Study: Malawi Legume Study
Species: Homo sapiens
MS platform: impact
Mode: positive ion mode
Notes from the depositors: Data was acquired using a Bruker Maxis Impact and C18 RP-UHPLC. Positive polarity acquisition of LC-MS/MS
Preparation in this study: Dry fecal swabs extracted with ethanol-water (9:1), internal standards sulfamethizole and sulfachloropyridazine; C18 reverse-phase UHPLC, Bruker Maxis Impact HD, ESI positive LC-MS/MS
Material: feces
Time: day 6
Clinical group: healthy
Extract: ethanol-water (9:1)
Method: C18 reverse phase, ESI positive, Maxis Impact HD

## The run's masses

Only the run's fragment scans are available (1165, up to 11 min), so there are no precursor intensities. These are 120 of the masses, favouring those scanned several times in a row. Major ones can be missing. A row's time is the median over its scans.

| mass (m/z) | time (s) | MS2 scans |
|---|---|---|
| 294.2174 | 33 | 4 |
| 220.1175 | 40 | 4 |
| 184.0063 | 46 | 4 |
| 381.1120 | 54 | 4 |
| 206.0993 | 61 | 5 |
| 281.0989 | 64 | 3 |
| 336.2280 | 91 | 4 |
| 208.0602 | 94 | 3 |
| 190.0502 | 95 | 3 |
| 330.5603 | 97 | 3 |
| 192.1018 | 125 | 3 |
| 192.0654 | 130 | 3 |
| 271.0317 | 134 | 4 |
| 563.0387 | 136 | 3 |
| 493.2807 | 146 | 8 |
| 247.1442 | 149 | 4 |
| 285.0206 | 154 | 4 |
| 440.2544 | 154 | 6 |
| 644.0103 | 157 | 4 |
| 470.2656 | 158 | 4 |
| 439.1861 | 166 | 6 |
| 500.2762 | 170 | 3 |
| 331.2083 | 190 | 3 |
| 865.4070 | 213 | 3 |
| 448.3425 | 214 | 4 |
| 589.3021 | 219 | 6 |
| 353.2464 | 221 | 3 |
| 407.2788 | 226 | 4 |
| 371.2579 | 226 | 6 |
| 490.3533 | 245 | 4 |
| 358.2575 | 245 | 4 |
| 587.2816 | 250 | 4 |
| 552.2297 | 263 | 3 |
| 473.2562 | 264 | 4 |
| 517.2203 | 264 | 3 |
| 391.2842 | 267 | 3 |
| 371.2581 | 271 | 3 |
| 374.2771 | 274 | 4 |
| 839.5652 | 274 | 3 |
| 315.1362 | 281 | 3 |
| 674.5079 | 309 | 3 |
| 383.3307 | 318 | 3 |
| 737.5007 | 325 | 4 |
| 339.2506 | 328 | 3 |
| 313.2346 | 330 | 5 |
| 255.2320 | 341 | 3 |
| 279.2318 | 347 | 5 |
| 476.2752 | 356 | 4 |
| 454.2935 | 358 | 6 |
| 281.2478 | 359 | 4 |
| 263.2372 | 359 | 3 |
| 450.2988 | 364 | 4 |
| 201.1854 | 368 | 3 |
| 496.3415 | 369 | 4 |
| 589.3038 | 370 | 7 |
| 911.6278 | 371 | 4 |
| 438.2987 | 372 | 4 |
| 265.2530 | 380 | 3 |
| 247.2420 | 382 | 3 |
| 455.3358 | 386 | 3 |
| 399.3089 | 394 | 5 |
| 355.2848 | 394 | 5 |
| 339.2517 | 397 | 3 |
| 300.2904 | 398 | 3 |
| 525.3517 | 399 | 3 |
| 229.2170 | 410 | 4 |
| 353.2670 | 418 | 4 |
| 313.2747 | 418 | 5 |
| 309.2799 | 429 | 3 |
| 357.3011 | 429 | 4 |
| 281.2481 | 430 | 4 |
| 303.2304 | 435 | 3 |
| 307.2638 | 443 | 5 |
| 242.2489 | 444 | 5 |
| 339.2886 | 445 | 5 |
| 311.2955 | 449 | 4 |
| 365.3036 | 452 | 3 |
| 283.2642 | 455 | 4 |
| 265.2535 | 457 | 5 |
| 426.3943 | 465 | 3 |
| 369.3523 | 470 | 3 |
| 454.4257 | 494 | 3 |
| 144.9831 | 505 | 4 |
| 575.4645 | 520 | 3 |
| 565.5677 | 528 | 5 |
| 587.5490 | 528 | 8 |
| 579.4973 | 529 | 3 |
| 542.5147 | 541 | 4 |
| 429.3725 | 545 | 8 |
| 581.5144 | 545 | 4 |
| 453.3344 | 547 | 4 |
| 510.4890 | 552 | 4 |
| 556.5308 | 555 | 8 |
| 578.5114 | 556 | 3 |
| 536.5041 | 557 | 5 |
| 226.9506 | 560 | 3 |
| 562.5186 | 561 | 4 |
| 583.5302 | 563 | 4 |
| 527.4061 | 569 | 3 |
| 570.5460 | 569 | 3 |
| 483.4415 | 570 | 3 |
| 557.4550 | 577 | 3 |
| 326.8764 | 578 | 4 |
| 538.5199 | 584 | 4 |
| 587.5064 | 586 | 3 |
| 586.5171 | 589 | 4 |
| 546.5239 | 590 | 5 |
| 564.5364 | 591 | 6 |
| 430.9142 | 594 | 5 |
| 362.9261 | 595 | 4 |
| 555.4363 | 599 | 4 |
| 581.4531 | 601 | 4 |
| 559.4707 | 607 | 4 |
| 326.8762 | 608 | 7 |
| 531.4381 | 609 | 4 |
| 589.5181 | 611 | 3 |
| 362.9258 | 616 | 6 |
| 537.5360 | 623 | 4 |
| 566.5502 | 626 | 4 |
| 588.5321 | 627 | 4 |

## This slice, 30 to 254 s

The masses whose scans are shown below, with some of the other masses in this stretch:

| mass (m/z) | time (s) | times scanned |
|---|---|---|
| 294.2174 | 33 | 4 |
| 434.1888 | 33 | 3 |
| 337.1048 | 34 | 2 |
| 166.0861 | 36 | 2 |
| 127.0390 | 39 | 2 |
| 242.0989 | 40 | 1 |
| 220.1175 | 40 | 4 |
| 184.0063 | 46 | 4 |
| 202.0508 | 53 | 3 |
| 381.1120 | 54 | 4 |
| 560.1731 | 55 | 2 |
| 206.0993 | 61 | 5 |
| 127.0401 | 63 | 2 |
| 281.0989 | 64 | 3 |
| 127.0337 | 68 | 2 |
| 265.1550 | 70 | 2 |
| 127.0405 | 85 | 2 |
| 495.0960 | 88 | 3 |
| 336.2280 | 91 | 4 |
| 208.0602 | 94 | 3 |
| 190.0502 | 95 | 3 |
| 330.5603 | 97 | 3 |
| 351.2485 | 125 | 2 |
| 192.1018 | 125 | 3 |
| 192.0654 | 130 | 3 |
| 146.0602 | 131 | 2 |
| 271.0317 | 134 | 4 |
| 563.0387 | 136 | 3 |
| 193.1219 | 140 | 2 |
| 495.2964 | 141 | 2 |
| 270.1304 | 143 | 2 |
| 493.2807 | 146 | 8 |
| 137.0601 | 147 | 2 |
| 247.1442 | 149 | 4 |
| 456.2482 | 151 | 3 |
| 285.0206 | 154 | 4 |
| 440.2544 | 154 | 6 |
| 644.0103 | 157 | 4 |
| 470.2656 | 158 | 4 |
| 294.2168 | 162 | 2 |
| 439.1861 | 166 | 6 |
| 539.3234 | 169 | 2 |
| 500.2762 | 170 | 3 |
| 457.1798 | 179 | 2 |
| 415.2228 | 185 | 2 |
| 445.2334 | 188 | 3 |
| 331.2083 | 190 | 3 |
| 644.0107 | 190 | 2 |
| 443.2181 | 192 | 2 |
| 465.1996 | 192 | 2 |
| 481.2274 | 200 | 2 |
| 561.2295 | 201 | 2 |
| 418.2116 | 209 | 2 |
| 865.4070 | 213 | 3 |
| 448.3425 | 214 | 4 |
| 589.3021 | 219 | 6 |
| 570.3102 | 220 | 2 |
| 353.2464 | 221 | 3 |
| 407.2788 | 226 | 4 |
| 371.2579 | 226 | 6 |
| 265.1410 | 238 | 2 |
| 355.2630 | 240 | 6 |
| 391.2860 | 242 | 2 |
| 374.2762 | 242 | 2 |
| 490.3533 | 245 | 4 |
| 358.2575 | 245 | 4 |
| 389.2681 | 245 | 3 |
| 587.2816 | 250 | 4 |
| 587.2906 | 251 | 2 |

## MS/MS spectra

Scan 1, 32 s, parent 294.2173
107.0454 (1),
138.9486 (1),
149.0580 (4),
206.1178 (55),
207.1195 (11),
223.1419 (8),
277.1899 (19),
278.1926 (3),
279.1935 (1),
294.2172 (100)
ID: C16H28N3O2+; most likely C16H27N3O2 as [M+H]+. No structure assigned. A better scan would help confirm this.
Peaks: 294.2172 C16H28N3O2+ (precursor) | 206.1178 C12H16NO2+ loss of C4H12N2

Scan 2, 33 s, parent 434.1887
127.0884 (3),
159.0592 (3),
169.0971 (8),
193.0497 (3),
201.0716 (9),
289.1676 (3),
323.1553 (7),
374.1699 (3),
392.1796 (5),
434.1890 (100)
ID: C17H32N5O4S2+; most likely C17H31N5O4S2 as [M+H]+. No structure assigned. A better scan would help confirm this.
Peaks: 434.1890 C17H32N5O4S2+ (precursor) | 392.1796 C15H30N5O3S2+ loss of C2H2O | 374.1699 C15H28N5O2S2+ loss of C2H4O2 | 323.1553 C15H23N4O2S+ | 193.0497 C10H9O4+ | 169.0971 C8H13N2O2+ | 159.0592 C6H11N2OS+

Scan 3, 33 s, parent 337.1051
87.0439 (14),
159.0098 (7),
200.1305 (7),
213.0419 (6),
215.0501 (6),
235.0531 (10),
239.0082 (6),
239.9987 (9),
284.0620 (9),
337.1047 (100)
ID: Ion formula probably C18H18NaO5+.

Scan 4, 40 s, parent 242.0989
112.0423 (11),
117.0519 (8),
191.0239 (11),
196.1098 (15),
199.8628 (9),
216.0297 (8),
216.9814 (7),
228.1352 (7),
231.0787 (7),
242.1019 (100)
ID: Ion formula probably C9H17NNaO5+. This ion alone may not settle the call.

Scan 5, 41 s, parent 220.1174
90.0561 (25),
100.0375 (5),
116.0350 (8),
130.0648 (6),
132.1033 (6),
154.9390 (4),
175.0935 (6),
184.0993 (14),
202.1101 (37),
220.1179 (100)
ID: The ion is C9H18NO5+. A better scan would help confirm this.

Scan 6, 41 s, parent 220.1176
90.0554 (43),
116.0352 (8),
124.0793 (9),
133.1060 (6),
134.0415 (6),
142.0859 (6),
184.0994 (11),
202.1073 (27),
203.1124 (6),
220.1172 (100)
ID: Tentatively pantothenic acid, CC(C)(CO)C(O)C(=O)NCCC(=O)O (C9H17NO5, [M+H]+).
Structure candidates for C9H17NO5 [M+H]+, most likely first: pantothenic acid, CC(C)(CO)C(O)C(=O)NCCC(=O)O, p=56% | 3-[(2,4-dihydroxy-4-methylpentanoyl)amino]propanoic acid, CC(C)(O)CC(O)C(=O)NCCC(=O)O, p=3% | something else, p=41%
Peaks: 220.1172 C9H18NO5+ (precursor) | 202.1073 C9H16NO4+ loss of H2O | 142.0859 C7H12NO2+ loss of C2H6O3 | 116.0352 C4H6NO3+ loss of C5H12O2 | 90.0554 C3H8NO2+ loss of C6H10O3

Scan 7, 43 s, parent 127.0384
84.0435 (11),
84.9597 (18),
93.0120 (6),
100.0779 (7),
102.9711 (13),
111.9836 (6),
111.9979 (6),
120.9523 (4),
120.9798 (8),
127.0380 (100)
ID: Ion formula probably C6H7O3+. A better scan would help confirm this.

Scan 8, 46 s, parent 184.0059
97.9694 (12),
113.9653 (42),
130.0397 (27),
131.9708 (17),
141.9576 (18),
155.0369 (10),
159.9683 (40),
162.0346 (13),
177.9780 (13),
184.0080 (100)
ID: No confident match or formula.

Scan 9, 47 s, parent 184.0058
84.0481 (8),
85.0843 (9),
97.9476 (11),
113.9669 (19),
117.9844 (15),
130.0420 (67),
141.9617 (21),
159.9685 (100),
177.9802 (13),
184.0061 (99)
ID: Likely inorganic or metal-containing ion.

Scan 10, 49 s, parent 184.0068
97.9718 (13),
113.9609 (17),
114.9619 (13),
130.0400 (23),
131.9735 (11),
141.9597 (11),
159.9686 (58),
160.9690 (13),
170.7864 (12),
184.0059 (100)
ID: Likely inorganic or metal-containing ion.

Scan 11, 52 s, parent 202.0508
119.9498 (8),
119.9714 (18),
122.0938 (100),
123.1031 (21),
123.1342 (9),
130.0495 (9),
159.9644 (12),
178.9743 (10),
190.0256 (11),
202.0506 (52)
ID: Tentatively Cyclamate, O=S(=O)(O)NC1CCCCC1 (C6H13NO3S, [M+Na]+).
Structure candidates for C6H13NO3S [M+Na]+, most likely first: Cyclamate, O=S(=O)(O)NC1CCCCC1, p=56% | cyclopentylmethylsulfamic acid, O=S(=O)(O)NCC1CCCC1, p=3% | something else, p=41%
Peaks: 202.0506 C6H13NNaO3S+ (precursor) | 130.0495 C5H8NO3+ | 122.0938 C6H13NNa+ loss of SO3

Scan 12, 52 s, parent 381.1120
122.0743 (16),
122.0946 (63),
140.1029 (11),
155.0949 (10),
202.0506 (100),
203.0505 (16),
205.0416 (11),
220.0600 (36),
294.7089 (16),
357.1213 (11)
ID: Appears at about the same time as scan 11, and the two masses fit one molecule, C6H13NO3S, as [M+Na]+ there and [2M+Na]+ here. From this scan alone: Ion formula probably C17H21N2O6S+.
Peaks: 220.0600 C11H10NO4+ loss of C6H11NO2S | 202.0506 C11H8NO3+ loss of C6H13NO3S

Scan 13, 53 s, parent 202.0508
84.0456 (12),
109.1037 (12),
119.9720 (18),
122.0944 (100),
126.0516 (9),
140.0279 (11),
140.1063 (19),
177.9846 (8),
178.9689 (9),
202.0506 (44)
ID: Likely Cyclamate, O=S(=O)(O)NC1CCCCC1 (C6H13NO3S, [M+Na]+). Class: Organic sulfuric acids and derivatives. A better scan would help confirm this.
Structure candidates for C6H13NO3S [M+Na]+, most likely first: Cyclamate, O=S(=O)(O)NC1CCCCC1, p=73% | something else, p=27%
Peaks: 202.0506 C6H13NNaO3S+ (precursor) | 122.0944 C6H13NNa+ loss of SO3 | 84.0456 C4H6NO+

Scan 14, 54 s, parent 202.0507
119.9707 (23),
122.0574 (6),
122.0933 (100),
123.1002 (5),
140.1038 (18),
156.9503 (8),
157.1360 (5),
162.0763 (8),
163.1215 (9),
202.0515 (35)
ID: The ion is C6H13NNaO3S+. A better scan would help confirm this.

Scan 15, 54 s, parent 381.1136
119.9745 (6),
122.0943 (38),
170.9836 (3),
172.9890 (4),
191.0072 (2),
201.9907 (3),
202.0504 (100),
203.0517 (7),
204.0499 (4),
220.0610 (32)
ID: Elutes with scan 13, and together they fit one molecule, C6H13NO3S, as [M+Na]+ there and [2M+Na]+ here. So this ion is probably C12H26N2NaO6S2+.

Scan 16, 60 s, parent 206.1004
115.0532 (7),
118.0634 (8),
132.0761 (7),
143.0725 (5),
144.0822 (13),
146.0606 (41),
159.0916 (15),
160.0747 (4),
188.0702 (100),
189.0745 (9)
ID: By mass alone: 144.0822 C10H10N+.

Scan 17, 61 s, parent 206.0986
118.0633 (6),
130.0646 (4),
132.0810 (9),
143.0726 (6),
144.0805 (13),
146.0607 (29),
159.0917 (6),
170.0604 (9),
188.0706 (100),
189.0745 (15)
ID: By mass alone: 144.0805 C10H10N+, 132.0810 C9H10N+.

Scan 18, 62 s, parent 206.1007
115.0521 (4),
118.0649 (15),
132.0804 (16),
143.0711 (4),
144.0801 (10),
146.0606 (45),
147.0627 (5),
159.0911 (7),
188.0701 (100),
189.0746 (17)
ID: By mass alone: 132.0804 C9H10N+, 118.0649 C8H8N+.

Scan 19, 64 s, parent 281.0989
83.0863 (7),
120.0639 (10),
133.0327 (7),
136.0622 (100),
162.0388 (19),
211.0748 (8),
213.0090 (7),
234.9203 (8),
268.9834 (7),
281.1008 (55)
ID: C10H13N6O4+; most likely C10H12N6O4 as [M+H]+. No structure assigned. A better scan would help confirm this.
Structure candidates for C10H12N6O4 [M+H]+, most likely first: 3-hydroxy-2-(7H-purin-6-ylcarbamoylamino)butanoic acid, CC(O)C(NC(=O)Nc1ncnc2nc[nH]c12)C(=O)O, p=12% | something else, p=88%
Peaks: 281.1008 C10H13N6O4+ (precursor) | 136.0622 C5H6N5+ loss of C5H7NO4 | 83.0863 C6H11+ loss of C4H2N6O4

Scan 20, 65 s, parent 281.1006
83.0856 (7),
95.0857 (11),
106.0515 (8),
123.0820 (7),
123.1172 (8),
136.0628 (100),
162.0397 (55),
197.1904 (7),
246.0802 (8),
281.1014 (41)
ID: C10H13N6O4+; most likely C10H12N6O4 as [M+H]+. No structure assigned. A better scan would help confirm this.
Structure candidates for C10H12N6O4 [M+H]+, most likely first: 3-hydroxy-2-(7H-purin-6-ylcarbamoylamino)butanoic acid, CC(O)C(NC(=O)Nc1ncnc2nc[nH]c12)C(=O)O, p=12% | something else, p=88%
Peaks: 281.1014 C10H13N6O4+ (precursor) | 136.0628 C5H6N5+ loss of C5H7NO4 | 83.0856 C6H11+ loss of C4H2N6O4

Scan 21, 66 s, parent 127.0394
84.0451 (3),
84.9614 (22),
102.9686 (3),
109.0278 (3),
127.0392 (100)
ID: Ion formula probably C6H7O3+.

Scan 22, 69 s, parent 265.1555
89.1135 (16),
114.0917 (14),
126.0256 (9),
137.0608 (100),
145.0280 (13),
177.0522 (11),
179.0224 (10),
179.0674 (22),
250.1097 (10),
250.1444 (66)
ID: [M+H]+ of C14H20N2O3; a weak lead is Feruloylputrescine, COc1cc(C=CC(=O)NCCCCN)ccc1O or something close to it. A better scan would help confirm this.
Structure candidates for C14H20N2O3 [M+H]+, most likely first: Feruloylputrescine, COc1cc(C=CC(=O)NCCCCN)ccc1O, p=36% | COc1ccc(C=CC(=O)NCCCCN)cc1O, p=18% | something else, p=46%
Peaks: 145.0280 C9H5O2+ | 137.0608 C8H9O2+ loss of C6H12N2O | 114.0917 C6H12NO+ loss of C8H9NO2

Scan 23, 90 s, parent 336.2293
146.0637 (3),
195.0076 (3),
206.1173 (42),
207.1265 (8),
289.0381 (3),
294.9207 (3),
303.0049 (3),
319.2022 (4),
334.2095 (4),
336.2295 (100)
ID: C18H30N3O3+; most likely C18H29N3O3 as [M+H]+. No structure assigned. Class: Phenols. A better scan would help confirm this.
Structure candidates for C18H29N3O3 [M+H]+, most likely first: CC(=O)NCCCCNCCCNC(=O)CCc1ccc(O)cc1 (in silico), p=18% | something else, p=82%
Peaks: 336.2295 C18H30N3O3+ (precursor) | 319.2022 C18H27N2O3+ loss of NH3 | 207.1265 C12H17NO2+• | 206.1173 C12H16NO2+ loss of C6H14N2O

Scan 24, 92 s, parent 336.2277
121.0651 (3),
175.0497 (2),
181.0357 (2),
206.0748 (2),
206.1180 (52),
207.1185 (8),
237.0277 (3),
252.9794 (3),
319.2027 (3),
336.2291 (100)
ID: C18H30N3O3+; most likely C18H29N3O3 as [M+H]+. No structure assigned. A better scan would help confirm this.
Structure candidates for C18H29N3O3 [M+H]+, most likely first: CC(=O)NCCCCNCCCNC(=O)CCc1ccc(O)cc1 (in silico), p=18% | something else, p=82%
Peaks: 336.2291 C18H30N3O3+ (precursor) | 319.2027 C18H27N2O3+ loss of NH3 | 206.1180 C12H16NO2+ loss of C6H14N2O | 121.0651 C8H9O+

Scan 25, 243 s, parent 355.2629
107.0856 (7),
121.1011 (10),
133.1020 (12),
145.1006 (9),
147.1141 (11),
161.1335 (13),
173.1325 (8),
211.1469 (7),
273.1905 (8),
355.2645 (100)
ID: The ion is C24H35O2+.

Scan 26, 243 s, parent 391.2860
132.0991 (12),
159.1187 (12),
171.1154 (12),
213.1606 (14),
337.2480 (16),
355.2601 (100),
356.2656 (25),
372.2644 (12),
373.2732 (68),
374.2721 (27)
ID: The ion is C24H39O4+.

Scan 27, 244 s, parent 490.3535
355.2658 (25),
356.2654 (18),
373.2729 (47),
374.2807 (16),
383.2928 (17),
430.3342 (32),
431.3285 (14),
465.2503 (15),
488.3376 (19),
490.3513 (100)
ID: Ion formula probably C29H48NO5+.

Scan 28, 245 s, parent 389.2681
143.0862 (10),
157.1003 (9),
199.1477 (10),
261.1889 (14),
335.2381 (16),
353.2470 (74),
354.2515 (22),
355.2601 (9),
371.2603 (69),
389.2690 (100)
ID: The ion is C24H37O4+. A better scan would help confirm this.
Structure candidates, most likely first: 3,12-Diketocholanic acid, CC(CCC(=O)O)C1CCC2C3CCC4CC(=O)CCC4(C)C3CC(=O)C12C as [M+H]+, p=9% | CC(CCC(=O)O)C1CCC2C3C(O)C(O)C4CC(O)CCC4(C)C3CC(O)C12C as [M+H-2H2O]+, p=4% | 3beta-Hydroxy-11-oxo-5beta-chol-8-en-24-oic Acid, CC(CCC(=O)O)C1CCC2C3=C(C(=O)CC21C)C1(C)CCC(O)CC1CC3 as [M+H]+, p=3% | something else, p=84%
Peaks: 389.2690 C24H37O4+ (precursor) | 371.2603 C24H35O3+ loss of H2O | 353.2470 C24H33O2+ loss of 2 H2O | 335.2381 C24H31O+ loss of 3 H2O | 199.1477 C15H19+ loss of C9H18O4 | 143.0862 C11H11+

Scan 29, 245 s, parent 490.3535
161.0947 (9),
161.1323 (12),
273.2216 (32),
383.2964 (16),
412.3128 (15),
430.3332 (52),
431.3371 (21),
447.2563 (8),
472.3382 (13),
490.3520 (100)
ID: Ion formula probably C29H48NO5+.
Peaks: 490.3520 C29H48NO5+ (precursor) | 430.3332 C27H44NO3+ loss of C2H4O2 | 383.2964 C26H39O2+ loss of C3H9NO3 | 273.2216 C19H29O+ | 161.1323 C12H17+

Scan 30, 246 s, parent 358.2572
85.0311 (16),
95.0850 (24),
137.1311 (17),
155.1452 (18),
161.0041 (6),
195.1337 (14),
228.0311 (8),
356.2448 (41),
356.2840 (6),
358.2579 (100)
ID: Ion formula probably C19H36NO5+. A better scan would help confirm this.

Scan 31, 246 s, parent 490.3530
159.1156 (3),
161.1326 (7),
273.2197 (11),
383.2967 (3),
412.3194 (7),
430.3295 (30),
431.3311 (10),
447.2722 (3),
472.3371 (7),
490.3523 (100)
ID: Ion formula probably C29H48NO5+.

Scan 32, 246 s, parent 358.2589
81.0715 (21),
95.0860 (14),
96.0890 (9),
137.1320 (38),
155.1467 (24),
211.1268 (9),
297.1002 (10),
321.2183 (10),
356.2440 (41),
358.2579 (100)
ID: Ion formula probably C19H36NO5+. A better scan would help confirm this.

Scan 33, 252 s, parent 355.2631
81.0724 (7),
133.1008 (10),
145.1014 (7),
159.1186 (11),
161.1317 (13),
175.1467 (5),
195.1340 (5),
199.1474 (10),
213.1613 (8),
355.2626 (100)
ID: The ion is C24H35O2+.

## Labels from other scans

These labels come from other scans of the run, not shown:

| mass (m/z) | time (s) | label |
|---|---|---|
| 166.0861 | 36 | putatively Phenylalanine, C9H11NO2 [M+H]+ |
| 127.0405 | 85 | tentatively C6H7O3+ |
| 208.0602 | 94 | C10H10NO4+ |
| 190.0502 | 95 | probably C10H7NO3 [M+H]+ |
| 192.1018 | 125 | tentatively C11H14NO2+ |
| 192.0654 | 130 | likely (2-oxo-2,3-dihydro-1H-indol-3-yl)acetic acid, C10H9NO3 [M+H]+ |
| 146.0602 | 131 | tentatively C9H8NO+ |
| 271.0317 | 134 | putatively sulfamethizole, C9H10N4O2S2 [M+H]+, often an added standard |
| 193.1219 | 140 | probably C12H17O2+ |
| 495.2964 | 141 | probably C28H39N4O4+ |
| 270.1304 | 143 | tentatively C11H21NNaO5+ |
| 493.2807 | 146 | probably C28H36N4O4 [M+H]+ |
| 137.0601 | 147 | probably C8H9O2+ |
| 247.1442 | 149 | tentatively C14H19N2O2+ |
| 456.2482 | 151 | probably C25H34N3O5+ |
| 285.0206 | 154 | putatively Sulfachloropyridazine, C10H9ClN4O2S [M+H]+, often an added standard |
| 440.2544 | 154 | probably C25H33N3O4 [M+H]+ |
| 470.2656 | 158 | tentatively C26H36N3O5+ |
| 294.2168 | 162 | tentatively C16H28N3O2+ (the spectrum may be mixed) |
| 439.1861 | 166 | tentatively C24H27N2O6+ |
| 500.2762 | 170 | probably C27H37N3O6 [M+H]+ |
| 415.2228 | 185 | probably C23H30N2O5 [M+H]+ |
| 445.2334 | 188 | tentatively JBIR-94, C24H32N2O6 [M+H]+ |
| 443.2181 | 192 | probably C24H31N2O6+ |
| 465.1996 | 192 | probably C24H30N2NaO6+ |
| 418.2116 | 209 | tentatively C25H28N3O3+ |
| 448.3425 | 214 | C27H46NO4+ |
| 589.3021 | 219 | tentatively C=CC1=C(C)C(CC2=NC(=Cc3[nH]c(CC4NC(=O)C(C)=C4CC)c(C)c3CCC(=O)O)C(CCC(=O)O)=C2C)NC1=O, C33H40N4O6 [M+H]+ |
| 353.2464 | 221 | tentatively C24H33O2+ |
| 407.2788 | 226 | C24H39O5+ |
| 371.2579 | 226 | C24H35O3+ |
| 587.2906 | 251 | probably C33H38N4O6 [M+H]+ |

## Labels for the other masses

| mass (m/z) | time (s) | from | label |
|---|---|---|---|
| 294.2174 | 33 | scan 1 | probably C16H27N3O2 [M+H]+ |
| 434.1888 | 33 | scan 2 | probably C17H31N5O4S2 [M+H]+ |
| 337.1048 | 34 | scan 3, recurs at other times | tentatively C18H18NaO5+ (perhaps background, or a peak's tail) |
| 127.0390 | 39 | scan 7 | tentatively C6H7O3+ |
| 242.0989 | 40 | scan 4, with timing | probably [M+Na]+ of the molecule that gives 220.1175 (tentatively pantothenic acid) |
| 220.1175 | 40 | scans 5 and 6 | tentatively pantothenic acid, C9H17NO5 [M+H]+ |
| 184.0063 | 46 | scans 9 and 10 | probably an inorganic or metal-containing ion |
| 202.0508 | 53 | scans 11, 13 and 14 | likely Cyclamate, C6H13NO3S [M+Na]+ |
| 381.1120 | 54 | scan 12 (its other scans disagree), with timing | tentatively C17H21N2O6S+, though it may just be [2M+Na]+ of the molecule that gives 202.0508 (likely Cyclamate) |
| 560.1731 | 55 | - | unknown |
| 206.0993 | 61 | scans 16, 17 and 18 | unknown |
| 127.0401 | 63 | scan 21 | tentatively C6H7O3+ |
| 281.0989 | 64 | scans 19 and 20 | probably C10H12N6O4 [M+H]+ |
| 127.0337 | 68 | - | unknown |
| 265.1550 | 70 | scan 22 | tentatively Feruloylputrescine or an isomer, C14H20N2O3 [M+H]+ |
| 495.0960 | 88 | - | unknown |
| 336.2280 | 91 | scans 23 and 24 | probably C18H29N3O3 [M+H]+ |
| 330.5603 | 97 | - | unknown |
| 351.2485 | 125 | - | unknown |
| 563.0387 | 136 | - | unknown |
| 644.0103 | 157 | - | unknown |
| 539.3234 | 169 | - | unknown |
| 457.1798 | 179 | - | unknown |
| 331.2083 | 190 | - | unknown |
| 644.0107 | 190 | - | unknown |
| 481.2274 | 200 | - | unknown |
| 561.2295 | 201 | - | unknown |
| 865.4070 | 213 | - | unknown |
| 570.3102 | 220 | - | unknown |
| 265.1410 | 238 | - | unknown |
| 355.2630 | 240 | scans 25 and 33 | probably C24H35O2+ |
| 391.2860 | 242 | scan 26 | probably C24H39O4+ |
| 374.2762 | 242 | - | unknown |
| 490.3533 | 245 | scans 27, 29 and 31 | tentatively C29H48NO5+ |
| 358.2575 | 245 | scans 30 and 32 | tentatively C19H36NO5+ |
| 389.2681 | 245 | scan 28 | probably C24H37O4+ |
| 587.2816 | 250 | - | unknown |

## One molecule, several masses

- At 40 s, 2 masses probably come from one molecule, tentatively pantothenic acid (C9H17NO5): 220.1175 [M+H]+ and 242.0989 [M+Na]+.